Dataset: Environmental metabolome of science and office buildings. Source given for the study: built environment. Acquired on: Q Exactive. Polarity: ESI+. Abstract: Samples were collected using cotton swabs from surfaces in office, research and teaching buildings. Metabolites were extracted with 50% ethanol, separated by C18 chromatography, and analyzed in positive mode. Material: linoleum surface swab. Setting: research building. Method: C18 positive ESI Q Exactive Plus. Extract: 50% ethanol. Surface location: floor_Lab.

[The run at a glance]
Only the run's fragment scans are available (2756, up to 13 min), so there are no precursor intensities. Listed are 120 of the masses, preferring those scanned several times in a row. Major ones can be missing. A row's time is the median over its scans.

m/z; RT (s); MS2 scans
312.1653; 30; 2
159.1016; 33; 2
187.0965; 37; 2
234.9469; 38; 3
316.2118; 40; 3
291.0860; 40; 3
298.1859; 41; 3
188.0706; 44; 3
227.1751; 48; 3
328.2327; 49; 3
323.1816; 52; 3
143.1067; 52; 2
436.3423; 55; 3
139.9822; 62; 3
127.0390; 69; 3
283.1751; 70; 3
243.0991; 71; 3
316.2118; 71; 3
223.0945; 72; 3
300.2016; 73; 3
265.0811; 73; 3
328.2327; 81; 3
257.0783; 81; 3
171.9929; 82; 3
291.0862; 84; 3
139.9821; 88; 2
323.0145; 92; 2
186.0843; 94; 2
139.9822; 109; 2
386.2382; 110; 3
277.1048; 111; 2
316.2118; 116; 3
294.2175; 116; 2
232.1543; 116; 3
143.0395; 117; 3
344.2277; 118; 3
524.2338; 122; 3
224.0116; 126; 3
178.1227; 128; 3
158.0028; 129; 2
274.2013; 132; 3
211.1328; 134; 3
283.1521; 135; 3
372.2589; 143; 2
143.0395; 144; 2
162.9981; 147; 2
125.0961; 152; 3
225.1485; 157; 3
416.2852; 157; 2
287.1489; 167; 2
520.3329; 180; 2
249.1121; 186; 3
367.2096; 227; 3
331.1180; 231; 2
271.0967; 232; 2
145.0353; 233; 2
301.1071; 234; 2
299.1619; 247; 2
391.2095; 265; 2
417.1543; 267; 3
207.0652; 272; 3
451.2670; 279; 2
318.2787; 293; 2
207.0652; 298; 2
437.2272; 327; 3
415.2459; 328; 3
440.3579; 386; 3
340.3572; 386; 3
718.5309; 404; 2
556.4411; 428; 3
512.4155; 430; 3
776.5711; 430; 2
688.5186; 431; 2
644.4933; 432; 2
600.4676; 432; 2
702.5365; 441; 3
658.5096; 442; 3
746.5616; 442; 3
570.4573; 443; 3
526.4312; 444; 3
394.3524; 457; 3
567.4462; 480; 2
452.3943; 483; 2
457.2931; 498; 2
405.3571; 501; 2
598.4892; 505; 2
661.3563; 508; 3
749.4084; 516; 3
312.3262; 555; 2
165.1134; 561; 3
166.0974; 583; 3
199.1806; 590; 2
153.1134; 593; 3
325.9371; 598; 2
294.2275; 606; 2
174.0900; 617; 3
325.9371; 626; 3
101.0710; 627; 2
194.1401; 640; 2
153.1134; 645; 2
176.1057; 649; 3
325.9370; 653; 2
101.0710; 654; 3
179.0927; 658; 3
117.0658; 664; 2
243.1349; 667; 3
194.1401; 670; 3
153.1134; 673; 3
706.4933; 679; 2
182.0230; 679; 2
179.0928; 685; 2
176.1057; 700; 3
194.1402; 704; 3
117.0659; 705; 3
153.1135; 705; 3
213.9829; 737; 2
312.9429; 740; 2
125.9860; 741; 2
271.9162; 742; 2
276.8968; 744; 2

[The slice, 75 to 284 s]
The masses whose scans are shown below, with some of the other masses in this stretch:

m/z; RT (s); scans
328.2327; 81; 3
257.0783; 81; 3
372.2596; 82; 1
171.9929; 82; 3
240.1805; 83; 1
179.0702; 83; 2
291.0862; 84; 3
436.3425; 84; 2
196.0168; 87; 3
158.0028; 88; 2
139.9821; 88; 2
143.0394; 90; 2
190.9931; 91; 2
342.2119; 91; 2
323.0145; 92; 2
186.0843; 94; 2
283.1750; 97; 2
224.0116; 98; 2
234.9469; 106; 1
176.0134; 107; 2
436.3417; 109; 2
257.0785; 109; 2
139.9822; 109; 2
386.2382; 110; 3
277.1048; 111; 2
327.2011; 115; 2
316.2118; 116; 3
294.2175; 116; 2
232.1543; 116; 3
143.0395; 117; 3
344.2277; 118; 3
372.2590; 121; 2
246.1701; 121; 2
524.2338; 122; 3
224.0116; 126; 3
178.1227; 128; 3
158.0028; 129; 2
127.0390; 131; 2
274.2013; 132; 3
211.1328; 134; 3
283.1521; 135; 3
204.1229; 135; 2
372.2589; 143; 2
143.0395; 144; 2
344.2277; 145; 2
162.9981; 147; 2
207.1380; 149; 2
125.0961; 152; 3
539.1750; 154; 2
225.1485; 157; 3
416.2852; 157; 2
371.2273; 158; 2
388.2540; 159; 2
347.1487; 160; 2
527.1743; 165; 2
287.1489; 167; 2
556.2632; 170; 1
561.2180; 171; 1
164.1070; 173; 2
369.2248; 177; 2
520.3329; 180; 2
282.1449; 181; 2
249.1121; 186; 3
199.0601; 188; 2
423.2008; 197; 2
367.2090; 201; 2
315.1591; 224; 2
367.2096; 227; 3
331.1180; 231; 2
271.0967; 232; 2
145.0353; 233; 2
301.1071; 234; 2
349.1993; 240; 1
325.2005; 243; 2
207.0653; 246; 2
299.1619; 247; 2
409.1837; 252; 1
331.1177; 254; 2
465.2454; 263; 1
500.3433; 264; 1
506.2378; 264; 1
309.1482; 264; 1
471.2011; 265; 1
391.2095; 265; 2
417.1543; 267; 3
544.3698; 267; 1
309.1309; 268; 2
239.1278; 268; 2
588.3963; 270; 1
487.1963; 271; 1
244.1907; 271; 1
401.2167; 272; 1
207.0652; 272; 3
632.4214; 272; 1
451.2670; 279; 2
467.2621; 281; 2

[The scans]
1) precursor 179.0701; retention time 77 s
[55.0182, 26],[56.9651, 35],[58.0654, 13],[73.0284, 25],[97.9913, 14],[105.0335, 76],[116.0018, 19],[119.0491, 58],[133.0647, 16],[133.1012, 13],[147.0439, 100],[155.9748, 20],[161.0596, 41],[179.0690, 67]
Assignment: C10H11O3+; most likely C10H10O3 as [M+H]+. No structure assigned. (p = 0.81)

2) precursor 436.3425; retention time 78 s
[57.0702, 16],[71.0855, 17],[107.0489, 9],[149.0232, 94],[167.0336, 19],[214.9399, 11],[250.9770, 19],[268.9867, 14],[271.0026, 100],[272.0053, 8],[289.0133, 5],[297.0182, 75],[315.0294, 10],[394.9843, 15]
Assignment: C26H46NO4+; most likely C26H42O4 as [M+NH4]+. No structure assigned. Much of the strong signal is not assigned to this ion.

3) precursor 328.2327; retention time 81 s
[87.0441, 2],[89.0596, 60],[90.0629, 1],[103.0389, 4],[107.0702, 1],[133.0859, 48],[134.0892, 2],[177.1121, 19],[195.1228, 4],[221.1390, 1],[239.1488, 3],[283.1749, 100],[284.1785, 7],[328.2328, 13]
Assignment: Tentatively CCOCCOCCOCCOCCOCCOCCO (C14H30O7, [M+NH4]+). (p = 0.63).
Candidates for C14H30O7 [M+NH4]+, with the chance of each:
- CCOCCOCCOCCOCCOCCOCCO 63%
- something else 37%

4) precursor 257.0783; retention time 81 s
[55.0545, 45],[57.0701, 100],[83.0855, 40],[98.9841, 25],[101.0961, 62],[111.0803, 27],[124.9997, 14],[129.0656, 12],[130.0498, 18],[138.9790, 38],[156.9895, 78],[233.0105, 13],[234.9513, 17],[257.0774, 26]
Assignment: Ranked ion formulas (unconfirmed): C8H18O7P+ 0.56; C13H14NaO4+ 0.12. If right, neutral C8H17O7P, [M+H]+. Fragments with one fitting formula: 111.0803 C7H11O+, 101.0961 C6H13O+, 83.0855 C6H11+, 57.0701 C4H9+, 55.0545 C4H7+.

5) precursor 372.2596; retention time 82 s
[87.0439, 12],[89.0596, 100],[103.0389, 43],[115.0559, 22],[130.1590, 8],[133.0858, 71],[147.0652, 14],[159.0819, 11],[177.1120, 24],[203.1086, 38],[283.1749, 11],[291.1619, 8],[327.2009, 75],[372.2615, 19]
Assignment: C16H38NO8+; most likely C16H34O8 as [M+NH4]+. No structure assigned. (p = 0.82)

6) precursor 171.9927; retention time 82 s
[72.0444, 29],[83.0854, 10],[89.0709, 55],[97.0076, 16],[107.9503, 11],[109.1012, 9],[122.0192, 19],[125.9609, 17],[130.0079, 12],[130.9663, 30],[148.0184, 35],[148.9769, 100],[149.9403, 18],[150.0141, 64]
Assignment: Reads as iron adduct ion (FeC4H8N2O2+). This scan alone may not settle the call. (p = 0.92)

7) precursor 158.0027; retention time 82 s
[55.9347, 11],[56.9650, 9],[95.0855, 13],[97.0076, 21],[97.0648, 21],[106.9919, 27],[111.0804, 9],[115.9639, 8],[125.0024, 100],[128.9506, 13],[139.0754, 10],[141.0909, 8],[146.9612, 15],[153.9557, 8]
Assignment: Unassigned.

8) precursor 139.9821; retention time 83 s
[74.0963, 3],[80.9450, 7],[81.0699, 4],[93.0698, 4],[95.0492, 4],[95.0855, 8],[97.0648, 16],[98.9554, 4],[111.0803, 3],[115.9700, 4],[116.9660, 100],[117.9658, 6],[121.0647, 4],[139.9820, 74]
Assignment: Not annotated.

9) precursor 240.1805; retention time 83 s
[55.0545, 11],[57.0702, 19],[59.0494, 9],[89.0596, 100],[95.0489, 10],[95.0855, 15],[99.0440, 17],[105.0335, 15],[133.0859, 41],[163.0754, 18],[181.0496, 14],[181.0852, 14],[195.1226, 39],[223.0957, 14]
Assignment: C10H26NO5+; most likely C10H22O5 as [M+NH4]+. No structure assigned. This scan alone may not settle the call. (p = 0.81)

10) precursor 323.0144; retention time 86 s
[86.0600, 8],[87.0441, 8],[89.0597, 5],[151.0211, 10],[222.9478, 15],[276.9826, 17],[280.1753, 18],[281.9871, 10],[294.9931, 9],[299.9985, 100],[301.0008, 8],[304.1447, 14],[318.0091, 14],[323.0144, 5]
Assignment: Fragments with one fitting formula: 89.0597 C4H9O2+, 87.0441 C4H7O2+, 86.0600 C4H8NO+.

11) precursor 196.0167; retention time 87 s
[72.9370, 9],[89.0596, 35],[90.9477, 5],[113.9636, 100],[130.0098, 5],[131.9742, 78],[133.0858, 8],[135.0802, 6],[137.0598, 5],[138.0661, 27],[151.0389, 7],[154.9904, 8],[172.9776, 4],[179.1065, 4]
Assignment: Reads as iron adduct ion (FeC6H10N3O+). (p = 0.52)

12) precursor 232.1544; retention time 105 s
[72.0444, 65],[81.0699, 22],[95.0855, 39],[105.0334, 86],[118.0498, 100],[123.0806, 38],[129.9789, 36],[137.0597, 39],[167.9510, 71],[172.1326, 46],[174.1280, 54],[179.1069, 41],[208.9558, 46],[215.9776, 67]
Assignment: Ion formula C11H22NO4+; adduct and structure open. (p = 0.93)

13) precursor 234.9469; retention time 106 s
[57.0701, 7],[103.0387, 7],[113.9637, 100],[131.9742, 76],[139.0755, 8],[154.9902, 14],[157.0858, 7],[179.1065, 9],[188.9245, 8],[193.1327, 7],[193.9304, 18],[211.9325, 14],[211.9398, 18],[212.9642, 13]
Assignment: Reads as iron adduct ion (FeC4H7N2O4S+). (p = 0.63)

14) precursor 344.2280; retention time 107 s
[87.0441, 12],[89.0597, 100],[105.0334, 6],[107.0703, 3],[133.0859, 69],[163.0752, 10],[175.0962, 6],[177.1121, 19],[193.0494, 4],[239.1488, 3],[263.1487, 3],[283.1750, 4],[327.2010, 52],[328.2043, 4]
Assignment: Best structure, with high confidence: heptaethylene glycol, OCCOCCOCCOCCOCCOCCOCCO (C14H30O8, [M+NH4]+). (p = 0.95).
Candidates for C14H30O8 [M+NH4]+, with the chance of each:
- heptaethylene glycol, OCCOCCOCCOCCOCCOCCOCCO 95%
- something else 5%

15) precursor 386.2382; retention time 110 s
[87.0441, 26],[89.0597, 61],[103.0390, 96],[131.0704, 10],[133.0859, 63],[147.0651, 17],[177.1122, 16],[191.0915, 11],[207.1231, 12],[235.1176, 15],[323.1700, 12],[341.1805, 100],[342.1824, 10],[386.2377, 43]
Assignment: C16H36NO9+; most likely C16H32O9 as [M+NH4]+. No structure assigned. (p = 0.97).
Candidates for C16H32O9 [M+NH4]+, with the chance of each:
- CCOC(=O)COCCOCCOCCOCCOCCOCCO 14%
- something else 86%

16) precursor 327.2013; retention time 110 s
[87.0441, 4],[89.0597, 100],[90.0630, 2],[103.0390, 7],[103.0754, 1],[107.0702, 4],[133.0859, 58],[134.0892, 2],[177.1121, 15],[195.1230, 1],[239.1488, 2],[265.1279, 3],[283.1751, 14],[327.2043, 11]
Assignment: Elutes with scan 14, and the two masses fit one molecule, C14H30O8, as [M+NH4]+ there and [M+H]+ here. The ion is then C14H31O8+.

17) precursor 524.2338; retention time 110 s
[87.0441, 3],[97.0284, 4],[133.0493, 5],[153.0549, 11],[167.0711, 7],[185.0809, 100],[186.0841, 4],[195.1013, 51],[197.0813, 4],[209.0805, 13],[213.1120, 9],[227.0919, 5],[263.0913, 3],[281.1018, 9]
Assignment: C22H38NO13+; most likely C22H34O13 as [M+NH4]+. No structure assigned. (p = 0.98)

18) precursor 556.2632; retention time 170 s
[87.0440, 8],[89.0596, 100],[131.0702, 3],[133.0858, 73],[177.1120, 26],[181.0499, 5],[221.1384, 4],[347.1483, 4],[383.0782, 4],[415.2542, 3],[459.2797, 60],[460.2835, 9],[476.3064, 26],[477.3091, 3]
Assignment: Tentatively O=S(=O)(O)OCCOCCOCCOCCOCCOCCOCCOCCOCCOCCO (C20H42O14S, [M+NH4]+). (p = 0.65).
Candidates for C20H42O14S [M+NH4]+, with the chance of each:
- O=S(=O)(O)OCCOCCOCCOCCOCCOCCOCCOCCOCCOCCO 65%
- something else 35%

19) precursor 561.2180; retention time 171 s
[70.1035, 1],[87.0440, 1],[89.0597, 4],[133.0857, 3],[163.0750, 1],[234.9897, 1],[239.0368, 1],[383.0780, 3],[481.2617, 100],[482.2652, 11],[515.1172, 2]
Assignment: Elutes with scan 18, and together they fit one molecule, C20H42O14S, as [M+NH4]+ there and [M+Na]+ here. Tentatively O=S(=O)(O)OCCOCCOCCOCCOCCOCCOCCOCCOCCOCCO (C20H42O14S, [M+Na]+). This ion alone may not settle the call. (p = 0.59)

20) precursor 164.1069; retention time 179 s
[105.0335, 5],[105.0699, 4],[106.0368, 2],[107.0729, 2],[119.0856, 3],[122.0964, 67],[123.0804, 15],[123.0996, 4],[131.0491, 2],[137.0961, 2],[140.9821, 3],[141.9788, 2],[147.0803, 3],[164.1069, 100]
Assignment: Ion formula C10H14NO+; adduct and structure open. (p = 1.00)

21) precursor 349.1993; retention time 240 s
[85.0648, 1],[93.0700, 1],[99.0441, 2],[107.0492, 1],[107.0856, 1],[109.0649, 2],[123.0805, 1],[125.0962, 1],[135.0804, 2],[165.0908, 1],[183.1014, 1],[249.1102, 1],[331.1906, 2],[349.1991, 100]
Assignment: Ion formula C20H29O5+; adduct and structure open. (p = 0.99)

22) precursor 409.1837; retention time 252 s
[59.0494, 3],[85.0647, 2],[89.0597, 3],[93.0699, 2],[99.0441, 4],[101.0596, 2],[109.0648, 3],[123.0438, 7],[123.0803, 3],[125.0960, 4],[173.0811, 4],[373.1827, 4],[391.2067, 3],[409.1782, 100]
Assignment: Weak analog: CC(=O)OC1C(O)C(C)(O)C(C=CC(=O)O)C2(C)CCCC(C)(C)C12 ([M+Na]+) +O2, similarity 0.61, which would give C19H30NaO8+. Ranked ion formulas (unconfirmed): C19H30NaO8+ 0.10. Fragments with one fitting formula: 173.0811 C8H13O4+, 125.0960 C8H13O+, 123.0438 C7H7O2+, 99.0441 C5H7O2+, 59.0494 C3H7O+.

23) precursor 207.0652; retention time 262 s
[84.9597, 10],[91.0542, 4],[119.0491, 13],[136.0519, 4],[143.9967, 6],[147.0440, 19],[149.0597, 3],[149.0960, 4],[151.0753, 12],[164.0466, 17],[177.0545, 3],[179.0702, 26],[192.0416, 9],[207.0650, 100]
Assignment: Ion formula C11H11O4+; adduct and structure open. (p = 1.00)

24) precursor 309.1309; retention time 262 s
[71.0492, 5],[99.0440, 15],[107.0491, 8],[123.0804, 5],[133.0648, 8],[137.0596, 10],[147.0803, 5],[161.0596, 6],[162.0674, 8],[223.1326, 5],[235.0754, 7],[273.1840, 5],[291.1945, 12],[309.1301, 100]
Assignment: Ion formula C14H22NaO6+; adduct and structure open. This ion alone may not settle the call. (p = 0.93)

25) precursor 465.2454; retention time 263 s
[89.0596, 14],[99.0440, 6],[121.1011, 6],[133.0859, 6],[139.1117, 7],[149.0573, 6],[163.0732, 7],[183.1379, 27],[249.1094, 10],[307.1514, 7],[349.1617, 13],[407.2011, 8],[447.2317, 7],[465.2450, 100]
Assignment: C23H38NaO8+; most likely C23H38O8 as [M+Na]+. No structure assigned. (p = 0.93)

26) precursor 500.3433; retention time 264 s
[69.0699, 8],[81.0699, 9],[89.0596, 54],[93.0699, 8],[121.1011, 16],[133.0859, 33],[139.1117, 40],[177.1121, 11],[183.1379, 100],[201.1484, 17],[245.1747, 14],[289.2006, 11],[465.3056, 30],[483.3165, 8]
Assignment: C23H50NO10+; most likely C23H46O10 as [M+NH4]+. No structure assigned. (p = 0.99)

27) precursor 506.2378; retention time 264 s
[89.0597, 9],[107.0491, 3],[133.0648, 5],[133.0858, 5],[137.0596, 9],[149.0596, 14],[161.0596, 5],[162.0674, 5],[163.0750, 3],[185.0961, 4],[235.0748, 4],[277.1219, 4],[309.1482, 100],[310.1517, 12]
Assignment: C26H36NO9+; most likely C26H32O9 as [M+NH4]+. No structure assigned. (p = 0.97)

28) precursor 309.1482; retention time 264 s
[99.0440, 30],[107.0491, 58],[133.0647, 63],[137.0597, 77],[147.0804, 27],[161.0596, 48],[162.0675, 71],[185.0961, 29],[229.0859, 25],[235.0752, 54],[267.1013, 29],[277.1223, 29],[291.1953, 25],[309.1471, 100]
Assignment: Ion formula C20H21O3+; adduct and structure open. (p = 0.97)

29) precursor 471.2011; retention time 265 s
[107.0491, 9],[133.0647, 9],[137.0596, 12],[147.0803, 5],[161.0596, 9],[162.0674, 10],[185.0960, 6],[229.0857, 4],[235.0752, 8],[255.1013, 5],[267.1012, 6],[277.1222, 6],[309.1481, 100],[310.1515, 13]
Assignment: Tentative composition C26H31O8+. (p = 0.75)

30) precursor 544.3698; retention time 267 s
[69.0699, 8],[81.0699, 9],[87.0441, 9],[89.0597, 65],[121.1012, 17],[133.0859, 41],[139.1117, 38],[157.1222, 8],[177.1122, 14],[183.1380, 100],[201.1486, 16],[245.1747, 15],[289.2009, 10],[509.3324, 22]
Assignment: C25H54NO11+; most likely C25H50O11 as [M+NH4]+. No structure assigned. (p = 0.99)

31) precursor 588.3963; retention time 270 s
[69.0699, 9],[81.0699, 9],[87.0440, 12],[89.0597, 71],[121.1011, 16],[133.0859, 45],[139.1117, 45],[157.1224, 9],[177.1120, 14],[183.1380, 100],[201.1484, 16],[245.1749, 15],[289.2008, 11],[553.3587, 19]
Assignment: C27H58NO12+; most likely C27H54O12 as [M+NH4]+. No structure assigned. (p = 0.99)

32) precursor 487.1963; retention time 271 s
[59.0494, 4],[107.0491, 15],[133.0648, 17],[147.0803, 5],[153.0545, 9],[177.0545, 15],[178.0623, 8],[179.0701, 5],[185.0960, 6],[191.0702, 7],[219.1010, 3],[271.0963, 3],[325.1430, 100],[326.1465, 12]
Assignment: Level 4: C26H31O9+.

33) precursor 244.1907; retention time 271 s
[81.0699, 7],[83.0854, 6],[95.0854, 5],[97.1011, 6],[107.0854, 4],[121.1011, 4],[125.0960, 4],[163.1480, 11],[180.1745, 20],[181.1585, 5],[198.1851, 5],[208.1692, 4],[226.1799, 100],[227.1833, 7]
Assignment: C13H26NO3+; most likely C13H25NO3 as [M+H]+. No structure assigned. (p = 0.99). Likely class: Fatty Acyls.
Candidates for C13H25NO3 [M+H]+, with the chance of each:
- 13-amino-13-oxotridecanoic acid, NC(=O)CCCCCCCCCCCC(=O)O (in silico) 21%
- something else 79%

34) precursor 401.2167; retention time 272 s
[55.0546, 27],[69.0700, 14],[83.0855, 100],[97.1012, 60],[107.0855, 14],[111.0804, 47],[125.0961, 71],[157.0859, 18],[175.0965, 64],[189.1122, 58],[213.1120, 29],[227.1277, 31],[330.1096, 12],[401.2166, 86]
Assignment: Tentative composition C20H33O8+. (p = 0.70)

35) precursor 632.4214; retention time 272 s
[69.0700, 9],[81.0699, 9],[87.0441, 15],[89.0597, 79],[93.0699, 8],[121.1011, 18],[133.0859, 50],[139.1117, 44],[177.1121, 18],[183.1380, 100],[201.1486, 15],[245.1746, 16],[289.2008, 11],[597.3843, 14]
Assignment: C29H62NO13+; most likely C29H58O13 as [M+NH4]+. No structure assigned. (p = 0.98)

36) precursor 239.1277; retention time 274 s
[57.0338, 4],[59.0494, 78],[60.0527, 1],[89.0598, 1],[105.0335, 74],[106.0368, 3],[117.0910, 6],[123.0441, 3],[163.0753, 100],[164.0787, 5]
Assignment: C13H19O4+; most likely C13H18O4 as [M+H]+. No structure assigned. (p = 0.98).
Candidates for C13H18O4 [M+H]+, with the chance of each:
- 2-[2-(2-methoxyethoxy)ethoxy]-1-phenylethanone, COCCOCCOCC(=O)c1ccccc1 14%
- 1-(2-hydroxypropoxy)propan-2-yl benzoate, CC(O)COCC(C)OC(=O)c1ccccc1 9%
- something else 77%

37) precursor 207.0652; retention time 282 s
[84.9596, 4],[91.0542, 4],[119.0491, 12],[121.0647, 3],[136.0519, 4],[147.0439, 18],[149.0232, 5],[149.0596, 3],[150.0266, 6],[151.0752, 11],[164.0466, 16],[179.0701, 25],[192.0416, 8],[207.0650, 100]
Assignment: C11H11O4+; most likely C11H10O4 as [M+H]+. No structure assigned. (p = 0.97)

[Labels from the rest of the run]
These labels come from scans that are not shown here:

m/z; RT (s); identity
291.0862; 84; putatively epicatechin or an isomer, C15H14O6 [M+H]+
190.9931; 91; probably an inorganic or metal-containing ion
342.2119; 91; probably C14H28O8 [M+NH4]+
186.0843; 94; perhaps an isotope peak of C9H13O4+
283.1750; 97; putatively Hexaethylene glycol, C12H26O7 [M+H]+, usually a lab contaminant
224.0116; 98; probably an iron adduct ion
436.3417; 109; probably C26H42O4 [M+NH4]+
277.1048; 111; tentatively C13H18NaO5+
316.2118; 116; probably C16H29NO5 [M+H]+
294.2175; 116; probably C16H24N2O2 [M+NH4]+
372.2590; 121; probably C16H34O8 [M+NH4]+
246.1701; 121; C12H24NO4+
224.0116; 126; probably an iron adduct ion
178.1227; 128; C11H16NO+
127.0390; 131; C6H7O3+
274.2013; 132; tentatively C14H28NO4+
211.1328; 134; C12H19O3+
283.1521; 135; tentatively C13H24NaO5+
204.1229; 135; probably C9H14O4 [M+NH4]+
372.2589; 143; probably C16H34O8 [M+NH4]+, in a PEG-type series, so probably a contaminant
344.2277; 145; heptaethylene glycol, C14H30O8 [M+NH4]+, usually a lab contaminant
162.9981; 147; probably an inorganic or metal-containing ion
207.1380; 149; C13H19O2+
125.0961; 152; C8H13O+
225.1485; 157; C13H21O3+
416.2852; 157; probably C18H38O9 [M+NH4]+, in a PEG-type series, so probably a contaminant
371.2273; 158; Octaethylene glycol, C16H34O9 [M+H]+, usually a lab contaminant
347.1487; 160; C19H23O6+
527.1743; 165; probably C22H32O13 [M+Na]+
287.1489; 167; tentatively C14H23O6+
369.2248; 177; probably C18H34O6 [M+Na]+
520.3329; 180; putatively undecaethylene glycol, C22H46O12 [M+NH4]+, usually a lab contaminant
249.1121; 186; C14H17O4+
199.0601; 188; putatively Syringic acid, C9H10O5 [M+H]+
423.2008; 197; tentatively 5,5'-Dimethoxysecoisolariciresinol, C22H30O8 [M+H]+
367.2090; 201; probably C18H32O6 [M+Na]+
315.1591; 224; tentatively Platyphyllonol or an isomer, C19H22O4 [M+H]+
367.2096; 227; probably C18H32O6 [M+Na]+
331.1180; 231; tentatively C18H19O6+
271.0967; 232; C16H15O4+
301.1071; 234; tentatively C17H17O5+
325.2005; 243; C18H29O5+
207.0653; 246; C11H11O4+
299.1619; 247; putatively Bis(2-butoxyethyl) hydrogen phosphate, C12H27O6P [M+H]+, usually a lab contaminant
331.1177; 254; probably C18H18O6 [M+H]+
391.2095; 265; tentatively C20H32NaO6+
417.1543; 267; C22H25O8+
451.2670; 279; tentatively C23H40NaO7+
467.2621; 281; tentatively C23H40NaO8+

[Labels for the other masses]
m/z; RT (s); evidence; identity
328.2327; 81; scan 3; tentatively CCOCCOCCOCCOCCOCCOCCO, C14H30O7 [M+NH4]+, usually a lab contaminant
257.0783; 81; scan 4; not assigned
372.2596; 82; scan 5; probably C16H34O8 [M+NH4]+
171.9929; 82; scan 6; probably an iron adduct ion
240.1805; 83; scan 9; probably C10H22O5 [M+NH4]+
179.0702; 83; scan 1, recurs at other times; probably C10H10O3 [M+H]+ (perhaps background, or a peak's tail)
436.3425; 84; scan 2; probably C26H42O4 [M+NH4]+ (the spectrum may be mixed)
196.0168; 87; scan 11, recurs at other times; probably an iron adduct ion (perhaps background, or a peak's tail)
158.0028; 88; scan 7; not assigned
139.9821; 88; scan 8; not assigned
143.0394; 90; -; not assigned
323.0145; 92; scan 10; not assigned
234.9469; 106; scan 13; probably an iron adduct ion
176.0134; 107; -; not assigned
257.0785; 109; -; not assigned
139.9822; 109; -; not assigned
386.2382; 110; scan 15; probably C16H32O9 [M+NH4]+
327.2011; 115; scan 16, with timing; probably [M+H]+ of the molecule that gives 344.2277 (heptaethylene glycol), usually a lab contaminant
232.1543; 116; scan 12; C11H22NO4+
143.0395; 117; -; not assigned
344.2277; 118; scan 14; heptaethylene glycol, C14H30O8 [M+NH4]+, usually a lab contaminant
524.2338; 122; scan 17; probably C22H34O13 [M+NH4]+
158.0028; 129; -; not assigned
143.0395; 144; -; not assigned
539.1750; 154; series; likely an ethoxylated polymer, one of a series with steps of C2H4O
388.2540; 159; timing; probably [M+NH4]+ of the molecule that gives 371.2273 (Octaethylene glycol), usually a lab contaminant
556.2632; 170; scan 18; tentatively O=S(=O)(O)OCCOCCOCCOCCOCCOCCOCCOCCOCCOCCO, C20H42O14S [M+NH4]+, usually a lab contaminant
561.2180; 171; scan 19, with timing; probably [M+Na]+ of the molecule that gives 556.2632 (tentatively O=S(=O)(O)OCCOCCOCCOCCOCCOCCOCCOCCOCCOCCO), usually a lab contaminant
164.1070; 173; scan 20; C10H14NO+
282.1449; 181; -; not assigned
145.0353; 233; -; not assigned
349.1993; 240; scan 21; C20H29O5+
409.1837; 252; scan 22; not assigned
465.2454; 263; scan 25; probably C23H38O8 [M+Na]+
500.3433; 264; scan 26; probably C23H46O10 [M+NH4]+, in a PEG-type series, so probably a contaminant
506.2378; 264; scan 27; probably C26H32O9 [M+NH4]+
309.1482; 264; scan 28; C20H21O3+
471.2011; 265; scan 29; tentatively C26H31O8+
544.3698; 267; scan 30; probably C25H50O11 [M+NH4]+, in a PEG-type series, so probably a contaminant
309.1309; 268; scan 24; probably C14H22NaO6+
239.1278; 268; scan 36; probably C13H18O4 [M+H]+
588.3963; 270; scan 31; probably C27H54O12 [M+NH4]+, in a PEG-type series, so probably a contaminant
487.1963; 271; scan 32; C26H31O9+
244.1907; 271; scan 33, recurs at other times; probably C13H25NO3 [M+H]+ (perhaps background, or a peak's tail)
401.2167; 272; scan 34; tentatively C20H33O8+
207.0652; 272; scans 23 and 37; probably C11H10O4 [M+H]+
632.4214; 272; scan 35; probably C29H58O13 [M+NH4]+, in a PEG-type series, so probably a contaminant

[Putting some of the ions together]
- At 118 s, 2 masses probably come from one molecule, heptaethylene glycol (C14H30O8), usually a lab contaminant: 344.2277 [M+NH4]+ and 327.2011 [M+H]+.
- At 158 s, 2 masses probably come from one molecule, Octaethylene glycol (C16H34O9), usually a lab contaminant: 371.2273 [M+H]+ and 388.2540 [M+NH4]+.
- At 170 s, 2 masses probably come from one molecule, tentatively O=S(=O)(O)OCCOCCOCCOCCOCCOCCOCCOCCOCCOCCO (C20H42O14S), usually a lab contaminant: 556.2632 [M+NH4]+ and 561.2180 [M+Na]+.